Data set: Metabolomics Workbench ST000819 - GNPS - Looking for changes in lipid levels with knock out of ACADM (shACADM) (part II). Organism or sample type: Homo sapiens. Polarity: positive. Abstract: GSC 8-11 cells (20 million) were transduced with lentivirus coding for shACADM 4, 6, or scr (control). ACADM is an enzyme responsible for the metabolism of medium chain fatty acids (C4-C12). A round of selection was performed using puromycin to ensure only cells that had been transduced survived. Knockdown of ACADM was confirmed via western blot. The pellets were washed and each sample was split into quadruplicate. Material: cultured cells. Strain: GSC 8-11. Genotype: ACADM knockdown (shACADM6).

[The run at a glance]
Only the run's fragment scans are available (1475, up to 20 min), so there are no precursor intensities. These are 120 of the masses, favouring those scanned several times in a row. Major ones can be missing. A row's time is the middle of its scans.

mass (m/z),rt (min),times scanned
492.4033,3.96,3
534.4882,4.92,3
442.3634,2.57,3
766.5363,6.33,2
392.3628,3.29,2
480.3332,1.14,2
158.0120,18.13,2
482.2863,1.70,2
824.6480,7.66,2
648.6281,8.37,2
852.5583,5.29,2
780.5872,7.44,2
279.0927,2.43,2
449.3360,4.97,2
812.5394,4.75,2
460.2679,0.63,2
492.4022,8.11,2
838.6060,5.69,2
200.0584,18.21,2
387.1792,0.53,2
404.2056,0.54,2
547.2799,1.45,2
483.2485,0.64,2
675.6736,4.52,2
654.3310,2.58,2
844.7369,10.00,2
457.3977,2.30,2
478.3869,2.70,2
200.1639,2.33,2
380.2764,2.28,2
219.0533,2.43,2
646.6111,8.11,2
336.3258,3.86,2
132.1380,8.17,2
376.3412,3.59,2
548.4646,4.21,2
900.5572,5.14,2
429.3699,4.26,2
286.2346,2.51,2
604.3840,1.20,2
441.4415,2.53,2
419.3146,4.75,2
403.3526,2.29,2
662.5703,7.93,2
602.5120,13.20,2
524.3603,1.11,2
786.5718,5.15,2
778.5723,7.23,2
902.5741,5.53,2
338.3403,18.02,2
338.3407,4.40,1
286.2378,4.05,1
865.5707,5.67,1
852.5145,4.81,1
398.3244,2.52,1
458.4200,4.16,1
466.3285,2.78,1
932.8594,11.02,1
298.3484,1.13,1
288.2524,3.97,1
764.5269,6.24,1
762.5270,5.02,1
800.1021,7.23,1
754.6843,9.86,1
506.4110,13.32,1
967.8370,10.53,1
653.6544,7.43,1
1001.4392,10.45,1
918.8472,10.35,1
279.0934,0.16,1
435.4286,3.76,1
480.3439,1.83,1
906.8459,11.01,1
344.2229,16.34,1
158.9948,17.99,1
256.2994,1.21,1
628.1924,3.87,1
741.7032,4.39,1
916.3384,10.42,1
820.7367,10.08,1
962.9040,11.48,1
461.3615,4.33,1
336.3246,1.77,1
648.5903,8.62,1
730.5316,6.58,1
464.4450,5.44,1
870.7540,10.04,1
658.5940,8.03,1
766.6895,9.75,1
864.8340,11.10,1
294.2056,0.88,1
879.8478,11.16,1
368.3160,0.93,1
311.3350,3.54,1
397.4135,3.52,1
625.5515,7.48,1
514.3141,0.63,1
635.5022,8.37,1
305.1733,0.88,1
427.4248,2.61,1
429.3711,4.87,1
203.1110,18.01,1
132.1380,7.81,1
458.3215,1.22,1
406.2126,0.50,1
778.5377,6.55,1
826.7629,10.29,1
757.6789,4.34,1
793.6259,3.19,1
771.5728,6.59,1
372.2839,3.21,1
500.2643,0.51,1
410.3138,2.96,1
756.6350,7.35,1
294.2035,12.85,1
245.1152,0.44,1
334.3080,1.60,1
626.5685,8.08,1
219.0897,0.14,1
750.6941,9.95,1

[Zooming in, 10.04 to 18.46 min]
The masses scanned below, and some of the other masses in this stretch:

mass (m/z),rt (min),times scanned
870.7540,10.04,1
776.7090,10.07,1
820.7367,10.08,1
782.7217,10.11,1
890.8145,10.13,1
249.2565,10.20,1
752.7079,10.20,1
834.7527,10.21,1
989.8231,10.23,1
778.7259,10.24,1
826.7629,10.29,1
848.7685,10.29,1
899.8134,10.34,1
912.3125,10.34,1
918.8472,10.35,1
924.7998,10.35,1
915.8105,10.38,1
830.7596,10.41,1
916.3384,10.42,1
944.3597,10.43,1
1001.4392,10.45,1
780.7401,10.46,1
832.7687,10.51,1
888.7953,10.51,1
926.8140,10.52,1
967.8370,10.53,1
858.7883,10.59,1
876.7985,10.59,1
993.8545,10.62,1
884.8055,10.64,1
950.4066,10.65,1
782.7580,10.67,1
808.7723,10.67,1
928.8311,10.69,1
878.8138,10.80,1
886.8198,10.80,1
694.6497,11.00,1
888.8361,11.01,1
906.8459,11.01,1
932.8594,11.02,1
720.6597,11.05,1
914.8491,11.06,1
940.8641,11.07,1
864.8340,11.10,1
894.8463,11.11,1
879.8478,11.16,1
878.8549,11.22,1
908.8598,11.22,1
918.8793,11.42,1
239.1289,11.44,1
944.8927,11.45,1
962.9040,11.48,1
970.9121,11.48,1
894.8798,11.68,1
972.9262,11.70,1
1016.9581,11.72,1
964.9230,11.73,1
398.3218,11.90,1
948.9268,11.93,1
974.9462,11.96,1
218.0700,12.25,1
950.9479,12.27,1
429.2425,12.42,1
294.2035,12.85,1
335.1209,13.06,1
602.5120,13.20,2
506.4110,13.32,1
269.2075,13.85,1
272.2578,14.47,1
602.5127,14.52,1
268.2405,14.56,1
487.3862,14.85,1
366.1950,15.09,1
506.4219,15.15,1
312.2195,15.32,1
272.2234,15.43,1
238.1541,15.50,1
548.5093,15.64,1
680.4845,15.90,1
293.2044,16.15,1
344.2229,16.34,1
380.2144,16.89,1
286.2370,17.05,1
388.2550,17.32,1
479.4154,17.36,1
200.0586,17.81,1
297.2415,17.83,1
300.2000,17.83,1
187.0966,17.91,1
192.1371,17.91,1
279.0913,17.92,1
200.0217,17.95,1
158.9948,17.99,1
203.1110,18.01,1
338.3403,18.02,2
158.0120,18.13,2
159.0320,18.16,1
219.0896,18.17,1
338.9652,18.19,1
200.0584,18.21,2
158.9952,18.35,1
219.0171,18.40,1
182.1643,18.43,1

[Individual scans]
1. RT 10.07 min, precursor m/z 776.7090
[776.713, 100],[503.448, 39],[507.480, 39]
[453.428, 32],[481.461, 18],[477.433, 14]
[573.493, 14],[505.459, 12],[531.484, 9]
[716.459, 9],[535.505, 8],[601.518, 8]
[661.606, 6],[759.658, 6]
Tentative composition C49H94NO5+.
Assigned peaks:
776.713 precursor
535.505 C35H67O3+
505.459 C33H61O3+
503.448 C33H59O3+
481.461 C31H61O3+
453.428 C29H57O3+

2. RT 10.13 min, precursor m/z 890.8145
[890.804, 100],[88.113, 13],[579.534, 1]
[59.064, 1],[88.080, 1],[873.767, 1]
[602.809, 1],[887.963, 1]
Tentative composition C56H108NO6+.

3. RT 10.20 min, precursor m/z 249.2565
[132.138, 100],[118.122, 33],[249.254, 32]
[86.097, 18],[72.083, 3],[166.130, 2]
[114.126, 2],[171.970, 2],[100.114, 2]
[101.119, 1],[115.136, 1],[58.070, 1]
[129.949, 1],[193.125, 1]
Not annotated.

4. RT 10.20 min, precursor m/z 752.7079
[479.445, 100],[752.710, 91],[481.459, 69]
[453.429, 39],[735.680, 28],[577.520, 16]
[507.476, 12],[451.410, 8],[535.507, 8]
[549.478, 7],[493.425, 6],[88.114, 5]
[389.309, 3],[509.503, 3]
The ion is C47H94NO5+. Class: Glycerolipids.
Assigned peaks:
752.710 precursor
735.680 C47H91O5+
535.507 C35H67O3+
507.476 C33H63O3+
481.459 C31H61O3+
479.445 C31H59O3+
453.429 C29H57O3+

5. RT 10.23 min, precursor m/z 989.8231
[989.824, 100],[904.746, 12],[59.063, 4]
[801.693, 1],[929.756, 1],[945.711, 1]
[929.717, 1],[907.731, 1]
Tentative composition C63H109N2O6+. Another ion of the same compound would help confirm this.
Assigned peaks:
989.824 precursor
929.756 C61H101O6+
904.746 C59H100O6+•
801.693 C51H93O6+

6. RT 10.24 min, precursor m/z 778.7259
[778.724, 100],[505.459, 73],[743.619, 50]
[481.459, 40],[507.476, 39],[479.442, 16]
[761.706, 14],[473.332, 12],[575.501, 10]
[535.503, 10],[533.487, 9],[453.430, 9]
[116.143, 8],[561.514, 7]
Ion C49H96NO5+, likely [M+NH4]+ of C49H92O5; structure open.
Assigned peaks:
778.724 precursor
507.476 C33H63O3+
505.459 C33H61O3+
481.459 C31H61O3+
479.442 C31H59O3+
453.430 C29H57O3+

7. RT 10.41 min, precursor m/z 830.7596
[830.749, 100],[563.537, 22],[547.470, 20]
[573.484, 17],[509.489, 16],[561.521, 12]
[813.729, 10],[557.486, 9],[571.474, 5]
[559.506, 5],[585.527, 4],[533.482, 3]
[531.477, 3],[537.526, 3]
Ion C53H100NO5+, likely [M+NH4]+ of C53H96O5; structure open.
Assigned peaks:
830.749 precursor
813.729 C53H97O5+
573.484 C37H65O4+
563.537 C37H71O3+
561.521 C37H69O3+
559.506 C37H67O3+
547.470 C35H63O4+
533.482 C34H63NO3+•
531.477 C35H63O3+
509.489 C33H65O3+

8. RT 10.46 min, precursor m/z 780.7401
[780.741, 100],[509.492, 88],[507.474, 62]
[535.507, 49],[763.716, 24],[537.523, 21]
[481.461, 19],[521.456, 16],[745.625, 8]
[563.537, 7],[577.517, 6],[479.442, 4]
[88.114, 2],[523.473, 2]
Ion C49H98NO5+, likely [M+NH4]+ of C49H94O5; structure open. Class: Glycerolipids.
Assigned peaks:
780.741 precursor
763.716 C49H95O5+
563.537 C37H71O3+
537.523 C35H69O3+
535.507 C35H67O3+
509.492 C33H65O3+
507.474 C33H63O3+
481.461 C31H61O3+
479.442 C31H59O3+

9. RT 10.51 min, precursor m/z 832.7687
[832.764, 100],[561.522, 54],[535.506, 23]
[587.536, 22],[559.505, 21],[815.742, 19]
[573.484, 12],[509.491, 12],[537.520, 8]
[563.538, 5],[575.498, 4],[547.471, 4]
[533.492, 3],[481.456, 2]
Neutral losses: NH3 to 815.742. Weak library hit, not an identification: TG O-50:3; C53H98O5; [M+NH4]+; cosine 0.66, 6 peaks.

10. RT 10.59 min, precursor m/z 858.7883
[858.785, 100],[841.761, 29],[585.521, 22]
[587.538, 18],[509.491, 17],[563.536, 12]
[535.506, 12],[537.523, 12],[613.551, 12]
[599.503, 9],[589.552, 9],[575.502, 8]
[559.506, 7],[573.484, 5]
Ion C55H104NO5+, likely [M+NH4]+ of C55H100O5; structure open.
Assigned peaks:
858.785 precursor
841.761 C55H101O5+
613.551 C41H73O3+
589.552 C39H73O3+
587.538 C39H71O3+
585.521 C39H69O3+
575.502 C37H67O4+
573.484 C37H65O4+
563.536 C37H71O3+
559.506 C37H67O3+
537.523 C35H69O3+
535.506 C35H67O3+
509.491 C33H65O3+

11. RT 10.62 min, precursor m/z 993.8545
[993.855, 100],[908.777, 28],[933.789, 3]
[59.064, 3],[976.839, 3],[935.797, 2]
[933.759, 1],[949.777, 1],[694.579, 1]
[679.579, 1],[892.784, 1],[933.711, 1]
Tentative composition C63H113N2O6+. Another ion of the same compound would help confirm this.
Assigned peaks:
993.855 precursor
933.789 C61H105O6+

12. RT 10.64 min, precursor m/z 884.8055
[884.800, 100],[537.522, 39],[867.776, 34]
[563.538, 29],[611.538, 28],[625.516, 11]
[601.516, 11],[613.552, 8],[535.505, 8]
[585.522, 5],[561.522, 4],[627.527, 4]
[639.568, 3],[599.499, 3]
Ion C57H106NO5+, likely [M+NH4]+ of C57H102O5; structure open.
Assigned peaks:
884.800 precursor
867.776 C57H103O5+
639.568 C43H75O3+
613.552 C41H73O3+
611.538 C41H71O3+
601.516 C39H69O4+
599.499 C39H67O4+
585.522 C39H69O3+
563.538 C37H71O3+
561.522 C37H69O3+
537.522 C35H69O3+
535.505 C35H67O3+

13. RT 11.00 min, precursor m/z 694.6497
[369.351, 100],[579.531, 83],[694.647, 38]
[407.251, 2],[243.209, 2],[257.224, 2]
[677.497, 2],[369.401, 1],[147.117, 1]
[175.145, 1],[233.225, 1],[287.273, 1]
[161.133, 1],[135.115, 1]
cholesteryl ester; CE 20:2; C47H80O2; [M+NH4]+. The chain is known only by its carbons and double bonds.
Assigned peaks:
694.647 precursor
369.351 C27H45+

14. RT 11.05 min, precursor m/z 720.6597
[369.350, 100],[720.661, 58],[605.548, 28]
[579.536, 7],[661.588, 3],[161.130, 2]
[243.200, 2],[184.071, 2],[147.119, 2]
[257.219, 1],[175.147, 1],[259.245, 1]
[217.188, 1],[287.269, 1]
The ion is C49H86NO2+.
Assigned peaks:
720.661 precursor
605.548 C42H71NO+•
369.350 C27H45+

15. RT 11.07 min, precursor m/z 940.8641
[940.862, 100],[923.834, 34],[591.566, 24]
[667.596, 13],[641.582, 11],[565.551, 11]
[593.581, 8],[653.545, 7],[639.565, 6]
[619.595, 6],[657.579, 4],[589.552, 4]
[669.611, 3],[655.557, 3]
Tentative composition C61H114NO5+.
Assigned peaks:
940.862 precursor
923.834 C61H111O5+
657.579 C43H77O4+
641.582 C43H77O3+
591.566 C39H75O3+
589.552 C39H73O3+
565.551 C37H73O3+

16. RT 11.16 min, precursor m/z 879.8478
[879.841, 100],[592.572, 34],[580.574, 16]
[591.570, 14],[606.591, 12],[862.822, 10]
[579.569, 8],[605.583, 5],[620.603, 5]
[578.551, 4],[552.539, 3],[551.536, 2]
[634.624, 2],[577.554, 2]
The ion is C55H111N2O5+. Another ion of the same compound would help confirm this.

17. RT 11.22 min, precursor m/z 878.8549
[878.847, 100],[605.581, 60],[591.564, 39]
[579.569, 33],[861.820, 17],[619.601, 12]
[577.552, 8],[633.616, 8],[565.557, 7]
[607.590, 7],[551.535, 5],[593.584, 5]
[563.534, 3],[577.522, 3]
Ion C56H112NO5+, likely [M+NH4]+ of C56H108O5; structure open.
Assigned peaks:
878.847 precursor
861.820 C56H109O5+
633.616 C42H81O3+
619.601 C41H79O3+
605.581 C40H77O3+
593.584 C39H77O3+
579.569 C38H75O3+
577.552 C38H73O3+
565.557 C37H73O3+
551.535 C36H71O3+

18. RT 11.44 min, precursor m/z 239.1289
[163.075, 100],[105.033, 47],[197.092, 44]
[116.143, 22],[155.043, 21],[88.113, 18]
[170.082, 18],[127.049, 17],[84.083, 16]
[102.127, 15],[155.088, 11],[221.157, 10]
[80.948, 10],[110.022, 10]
Tentative composition C13H19O4+. This scan alone may not settle the call.

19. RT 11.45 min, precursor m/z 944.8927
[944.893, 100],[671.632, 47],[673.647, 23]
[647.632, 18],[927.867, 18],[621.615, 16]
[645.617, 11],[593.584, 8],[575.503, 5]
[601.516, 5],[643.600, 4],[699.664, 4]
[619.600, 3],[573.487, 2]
Tentative composition C61H118NO5+.
Assigned peaks:
944.893 precursor
927.867 C61H115O5+
699.664 C47H87O3+
673.647 C45H85O3+
671.632 C45H83O3+
647.632 C43H83O3+
645.617 C43H81O3+
643.600 C43H79O3+
621.615 C41H81O3+
619.600 C41H79O3+
593.584 C39H77O3+
575.503 C37H67O4+

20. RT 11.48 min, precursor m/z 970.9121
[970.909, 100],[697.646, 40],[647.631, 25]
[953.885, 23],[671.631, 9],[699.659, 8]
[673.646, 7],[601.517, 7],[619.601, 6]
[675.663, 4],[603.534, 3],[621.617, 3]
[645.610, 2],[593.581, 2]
Tentative composition C63H120NO5+.
Assigned peaks:
970.909 precursor
953.885 C63H117O5+
699.659 C47H87O3+
697.646 C47H85O3+
675.663 C45H87O3+
673.646 C45H85O3+
671.631 C45H83O3+
647.631 C43H83O3+
621.617 C41H81O3+
619.601 C41H79O3+
603.534 C39H71O4+
601.517 C39H69O4+

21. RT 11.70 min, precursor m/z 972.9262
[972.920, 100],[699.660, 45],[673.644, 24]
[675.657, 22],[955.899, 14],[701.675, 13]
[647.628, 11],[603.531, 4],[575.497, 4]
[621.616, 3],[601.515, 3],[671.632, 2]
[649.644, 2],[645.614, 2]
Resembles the [M+NH4]+ spectrum of TG O-54:3 (m/z 888.8379); the precursor differs by +C6H12. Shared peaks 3, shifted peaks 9. Likely C63H118O5, observed as [M+NH4]+. The link is tentative.
Assigned peaks:
972.920 precursor
701.675 C47H89O3+
673.644 C45H85O3+
649.644 C43H85O3+
621.616 C41H81O3+

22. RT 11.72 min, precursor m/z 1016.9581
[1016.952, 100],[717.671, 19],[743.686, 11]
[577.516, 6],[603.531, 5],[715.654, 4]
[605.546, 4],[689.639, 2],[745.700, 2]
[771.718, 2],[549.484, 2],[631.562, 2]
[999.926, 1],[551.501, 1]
Lipid: TG 62:2 (C65H122O6, [M+NH4]+).
Assigned peaks:
1016.952 precursor
999.926 C65H123O6+
771.718 C51H95O4+
743.686 C49H91O4+
717.671 C47H89O4+
715.654 C47H87O4+
689.639 C45H85O4+
631.562 C41H75O4+
605.546 C39H73O4+
603.531 C39H71O4+
577.516 C37H69O4+

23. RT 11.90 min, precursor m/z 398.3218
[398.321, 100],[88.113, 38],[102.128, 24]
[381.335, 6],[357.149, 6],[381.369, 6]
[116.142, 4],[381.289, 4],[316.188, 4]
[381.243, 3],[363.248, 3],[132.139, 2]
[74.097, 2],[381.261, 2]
Small ions: 132.139 C7H18NO+, 116.142 C7H18N+, 102.128 C6H16N+.

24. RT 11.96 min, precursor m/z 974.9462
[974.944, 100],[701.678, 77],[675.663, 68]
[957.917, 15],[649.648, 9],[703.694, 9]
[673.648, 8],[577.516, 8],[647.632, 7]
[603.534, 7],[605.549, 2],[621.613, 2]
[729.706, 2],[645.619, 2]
Tentative composition C63H124NO5+.
Assigned peaks:
974.944 precursor
957.917 C63H121O5+
703.694 C47H91O3+
701.678 C47H89O3+
675.663 C45H87O3+
673.648 C45H85O3+
649.648 C43H85O3+
647.632 C43H83O3+
577.516 C37H69O4+

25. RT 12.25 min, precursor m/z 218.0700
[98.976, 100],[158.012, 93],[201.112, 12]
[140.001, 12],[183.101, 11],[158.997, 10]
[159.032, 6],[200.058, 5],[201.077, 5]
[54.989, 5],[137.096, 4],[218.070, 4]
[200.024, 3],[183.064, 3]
Probably not a sample metabolite as such: calcium adduct ion, CaC7H16NO4+.

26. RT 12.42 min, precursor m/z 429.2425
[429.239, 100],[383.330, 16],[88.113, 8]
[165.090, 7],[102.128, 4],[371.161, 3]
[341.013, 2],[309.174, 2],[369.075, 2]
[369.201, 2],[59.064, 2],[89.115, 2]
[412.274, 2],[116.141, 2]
Small ions: 102.128 C6H16N+, 88.113 C5H14N+.

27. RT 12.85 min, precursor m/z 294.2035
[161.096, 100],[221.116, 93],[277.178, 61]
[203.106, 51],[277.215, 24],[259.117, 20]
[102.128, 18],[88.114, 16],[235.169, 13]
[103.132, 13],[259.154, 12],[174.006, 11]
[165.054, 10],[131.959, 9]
Neutral losses: NH3 to 277.178. Small ions: 102.128 C6H16N+.

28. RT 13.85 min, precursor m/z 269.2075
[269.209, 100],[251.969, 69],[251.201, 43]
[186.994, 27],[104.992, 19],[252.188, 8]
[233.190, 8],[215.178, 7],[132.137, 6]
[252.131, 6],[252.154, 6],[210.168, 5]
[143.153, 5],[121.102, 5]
Small ions: 132.137 C7H18NO+.

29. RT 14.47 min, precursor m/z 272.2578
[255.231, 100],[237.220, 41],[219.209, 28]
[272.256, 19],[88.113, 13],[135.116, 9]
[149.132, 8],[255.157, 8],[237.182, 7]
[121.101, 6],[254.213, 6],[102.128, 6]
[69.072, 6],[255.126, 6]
The ion is C16H34NO2+.
Assigned peaks:
272.256 precursor
255.231 C16H31O2+
237.220 C16H29O+
219.209 C16H27+
149.132 C11H17+
135.116 C10H15+
121.101 C9H13+

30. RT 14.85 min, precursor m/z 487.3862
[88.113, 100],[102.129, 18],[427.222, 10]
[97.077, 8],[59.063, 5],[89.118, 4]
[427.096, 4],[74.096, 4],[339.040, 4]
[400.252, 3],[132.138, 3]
Small ions: 97.077 C5H9N2+, 88.113 C5H14N+. Candidate ion formulas, none certain: C30H51N2O3+, score 0.14.

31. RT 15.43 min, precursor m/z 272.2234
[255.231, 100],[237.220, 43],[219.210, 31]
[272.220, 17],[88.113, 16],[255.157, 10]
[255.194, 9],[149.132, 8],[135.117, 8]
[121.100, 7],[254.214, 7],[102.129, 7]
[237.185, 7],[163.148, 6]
Not annotated.

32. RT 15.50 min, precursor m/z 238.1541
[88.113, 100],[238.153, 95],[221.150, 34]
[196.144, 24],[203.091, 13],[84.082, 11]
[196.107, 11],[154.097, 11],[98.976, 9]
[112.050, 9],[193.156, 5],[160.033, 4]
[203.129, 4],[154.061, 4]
Neutral losses: C2H2O to 196.144, C3H6 to 196.107. Small ions: 154.097 C7H12N3O+.

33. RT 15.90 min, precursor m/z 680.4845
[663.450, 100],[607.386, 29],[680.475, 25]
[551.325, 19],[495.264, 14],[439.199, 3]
Likely Tris(2,4-di-tert-butylphenyl)phosphate, CC(C)(C)c1ccc(OP(=O)(Oc2ccc(C(C)(C)C)cc2C(C)(C)C)Oc2ccc(C(C)(C)C)cc2C(C)(C)C)c(C(C)(C)C)c1 (C42H63O4P, [M+NH4]+).
Structure candidates for C42H63O4P [M+NH4]+, most likely first:
Tris(2,4-di-tert-butylphenyl)phosphate, CC(C)(C)c1ccc(OP(=O)(Oc2ccc(C(C)(C)C)cc2C(C)(C)C)Oc2ccc(C(C)(C)C)cc2C(C)(C)C)c(C(C)(C)C)c1 73%
none of these 27%
Assigned peaks:
680.475 precursor
663.450 C42H64O4P+
607.386 C38H56O4P+
551.325 C34H48O4P+
495.264 C30H40O4P+

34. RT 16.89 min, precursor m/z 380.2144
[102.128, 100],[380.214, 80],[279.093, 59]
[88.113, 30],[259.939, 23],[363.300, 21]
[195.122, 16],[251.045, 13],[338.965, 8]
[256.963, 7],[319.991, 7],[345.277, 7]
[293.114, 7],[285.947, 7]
Small ions: 102.128 C6H16N+, 88.113 C5H14N+. Candidate ion formulas, none certain: C23H30N3S+, score 0.32.

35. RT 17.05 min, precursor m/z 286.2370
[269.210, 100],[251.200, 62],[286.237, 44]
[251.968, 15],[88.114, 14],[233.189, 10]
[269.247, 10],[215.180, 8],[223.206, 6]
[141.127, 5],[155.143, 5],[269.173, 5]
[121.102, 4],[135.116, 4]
Tentative composition C16H32NO3+.
Assigned peaks:
286.237 precursor
269.210 C16H29O3+
251.200 C16H27O2+
233.189 C16H25O+
223.206 C15H27O+
215.180 C16H23+
155.143 C10H19O+
141.127 C9H17O+

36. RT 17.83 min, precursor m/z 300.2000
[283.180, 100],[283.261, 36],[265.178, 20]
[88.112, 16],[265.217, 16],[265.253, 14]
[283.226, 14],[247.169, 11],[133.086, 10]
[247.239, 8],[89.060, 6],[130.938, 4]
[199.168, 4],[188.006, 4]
Small ions: 89.060 C4H9O2+, 88.112 C5H14N+.

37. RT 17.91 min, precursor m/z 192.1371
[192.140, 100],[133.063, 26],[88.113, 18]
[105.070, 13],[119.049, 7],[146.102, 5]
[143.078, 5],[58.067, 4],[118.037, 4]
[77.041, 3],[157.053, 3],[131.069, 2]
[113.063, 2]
Neutral losses: C3H9N to 133.063. Small ions: 105.070 C8H9+.

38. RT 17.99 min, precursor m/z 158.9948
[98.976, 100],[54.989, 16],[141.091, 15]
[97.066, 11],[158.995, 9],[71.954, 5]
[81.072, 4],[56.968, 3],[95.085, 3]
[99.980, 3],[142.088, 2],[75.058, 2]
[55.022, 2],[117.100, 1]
Likely inorganic or metal-containing ion.

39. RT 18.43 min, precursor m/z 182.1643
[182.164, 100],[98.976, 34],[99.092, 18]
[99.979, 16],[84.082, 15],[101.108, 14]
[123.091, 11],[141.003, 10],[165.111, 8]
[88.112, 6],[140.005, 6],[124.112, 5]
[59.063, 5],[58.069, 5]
Tentative composition C10H20N3+. This spectrum alone may not be enough to confirm it.

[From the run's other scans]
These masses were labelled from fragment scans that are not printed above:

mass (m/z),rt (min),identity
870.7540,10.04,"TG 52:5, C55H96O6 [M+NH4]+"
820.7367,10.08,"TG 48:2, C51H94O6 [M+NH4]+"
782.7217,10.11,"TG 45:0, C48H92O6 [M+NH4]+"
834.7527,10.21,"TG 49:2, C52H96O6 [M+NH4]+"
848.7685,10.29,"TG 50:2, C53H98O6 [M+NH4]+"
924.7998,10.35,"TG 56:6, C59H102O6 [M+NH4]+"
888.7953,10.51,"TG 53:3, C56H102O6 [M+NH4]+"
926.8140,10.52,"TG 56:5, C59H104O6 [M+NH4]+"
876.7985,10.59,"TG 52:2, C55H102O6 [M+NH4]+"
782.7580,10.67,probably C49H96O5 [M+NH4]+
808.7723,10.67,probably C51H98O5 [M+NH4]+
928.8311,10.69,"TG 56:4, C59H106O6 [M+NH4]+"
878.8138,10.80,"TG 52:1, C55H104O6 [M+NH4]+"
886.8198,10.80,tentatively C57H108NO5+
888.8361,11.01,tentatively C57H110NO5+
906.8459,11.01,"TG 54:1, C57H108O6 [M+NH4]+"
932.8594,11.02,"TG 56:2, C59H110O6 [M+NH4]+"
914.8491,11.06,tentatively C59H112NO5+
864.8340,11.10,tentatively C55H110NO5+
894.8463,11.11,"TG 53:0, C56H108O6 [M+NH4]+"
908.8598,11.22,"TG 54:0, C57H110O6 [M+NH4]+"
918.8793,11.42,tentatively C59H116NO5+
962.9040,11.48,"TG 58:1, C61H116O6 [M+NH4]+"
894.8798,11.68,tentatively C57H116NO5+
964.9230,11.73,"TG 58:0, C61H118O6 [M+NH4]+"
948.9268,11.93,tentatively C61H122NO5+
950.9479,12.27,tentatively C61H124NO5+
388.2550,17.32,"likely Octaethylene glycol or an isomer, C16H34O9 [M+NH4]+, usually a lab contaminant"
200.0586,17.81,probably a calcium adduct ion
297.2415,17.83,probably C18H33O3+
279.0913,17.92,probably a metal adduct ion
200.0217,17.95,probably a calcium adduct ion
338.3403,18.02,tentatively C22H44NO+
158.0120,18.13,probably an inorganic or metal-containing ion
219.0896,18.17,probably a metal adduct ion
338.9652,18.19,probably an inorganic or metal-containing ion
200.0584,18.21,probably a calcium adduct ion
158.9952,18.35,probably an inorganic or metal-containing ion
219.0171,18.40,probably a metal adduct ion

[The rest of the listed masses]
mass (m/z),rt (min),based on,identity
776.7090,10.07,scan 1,tentatively C49H94NO5+
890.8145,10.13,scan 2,tentatively C56H108NO6+
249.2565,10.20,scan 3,unlabelled
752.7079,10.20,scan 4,C47H94NO5+
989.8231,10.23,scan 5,tentatively C63H109N2O6+
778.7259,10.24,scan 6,probably C49H92O5 [M+NH4]+
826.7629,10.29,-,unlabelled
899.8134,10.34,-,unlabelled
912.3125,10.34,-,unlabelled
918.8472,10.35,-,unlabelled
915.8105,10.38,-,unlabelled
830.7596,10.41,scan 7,probably C53H96O5 [M+NH4]+
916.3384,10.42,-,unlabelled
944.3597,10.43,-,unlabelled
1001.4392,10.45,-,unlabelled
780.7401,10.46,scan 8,probably C49H94O5 [M+NH4]+
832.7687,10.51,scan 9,unlabelled
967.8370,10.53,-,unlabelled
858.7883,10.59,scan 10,probably C55H100O5 [M+NH4]+
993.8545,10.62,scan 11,tentatively C63H113N2O6+
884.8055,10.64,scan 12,probably C57H102O5 [M+NH4]+
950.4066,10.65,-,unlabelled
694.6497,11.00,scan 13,"CE 20:2, C47H80O2 [M+NH4]+"
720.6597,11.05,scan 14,C49H86NO2+
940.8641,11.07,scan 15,tentatively C61H114NO5+
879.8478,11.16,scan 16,probably C55H111N2O5+
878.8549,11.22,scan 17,probably C56H108O5 [M+NH4]+
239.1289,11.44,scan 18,tentatively C13H19O4+
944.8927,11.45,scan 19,tentatively C61H118NO5+
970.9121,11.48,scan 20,tentatively C63H120NO5+
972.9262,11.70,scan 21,probably C63H118O5 [M+NH4]+
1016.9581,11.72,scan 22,"TG 62:2, C65H122O6 [M+NH4]+"
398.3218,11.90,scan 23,unlabelled
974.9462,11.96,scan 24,tentatively C63H124NO5+
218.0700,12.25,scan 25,probably a calcium adduct ion
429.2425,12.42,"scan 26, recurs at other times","unlabelled (perhaps background, or a peak's tail)"
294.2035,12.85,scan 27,unlabelled
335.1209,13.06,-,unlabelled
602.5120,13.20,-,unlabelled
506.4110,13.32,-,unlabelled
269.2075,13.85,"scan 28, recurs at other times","unlabelled (perhaps background, or a peak's tail)"
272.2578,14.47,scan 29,C16H34NO2+
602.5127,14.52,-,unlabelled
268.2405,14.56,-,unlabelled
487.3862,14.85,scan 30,unlabelled
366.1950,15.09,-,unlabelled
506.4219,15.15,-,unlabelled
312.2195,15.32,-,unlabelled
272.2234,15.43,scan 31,unlabelled
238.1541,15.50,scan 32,unlabelled
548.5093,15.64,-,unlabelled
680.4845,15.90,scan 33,"likely Tris(2,4-di-tert-butylphenyl)phosphate, C42H63O4P [M+NH4]+, usually a lab contaminant"
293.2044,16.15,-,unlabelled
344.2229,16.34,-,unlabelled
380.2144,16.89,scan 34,unlabelled
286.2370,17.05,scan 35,tentatively C16H32NO3+
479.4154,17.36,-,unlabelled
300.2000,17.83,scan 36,unlabelled
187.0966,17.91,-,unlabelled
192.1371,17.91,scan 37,unlabelled
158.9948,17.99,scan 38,probably an inorganic or metal-containing ion
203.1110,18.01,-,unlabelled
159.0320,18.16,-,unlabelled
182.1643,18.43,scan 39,tentatively C10H20N3+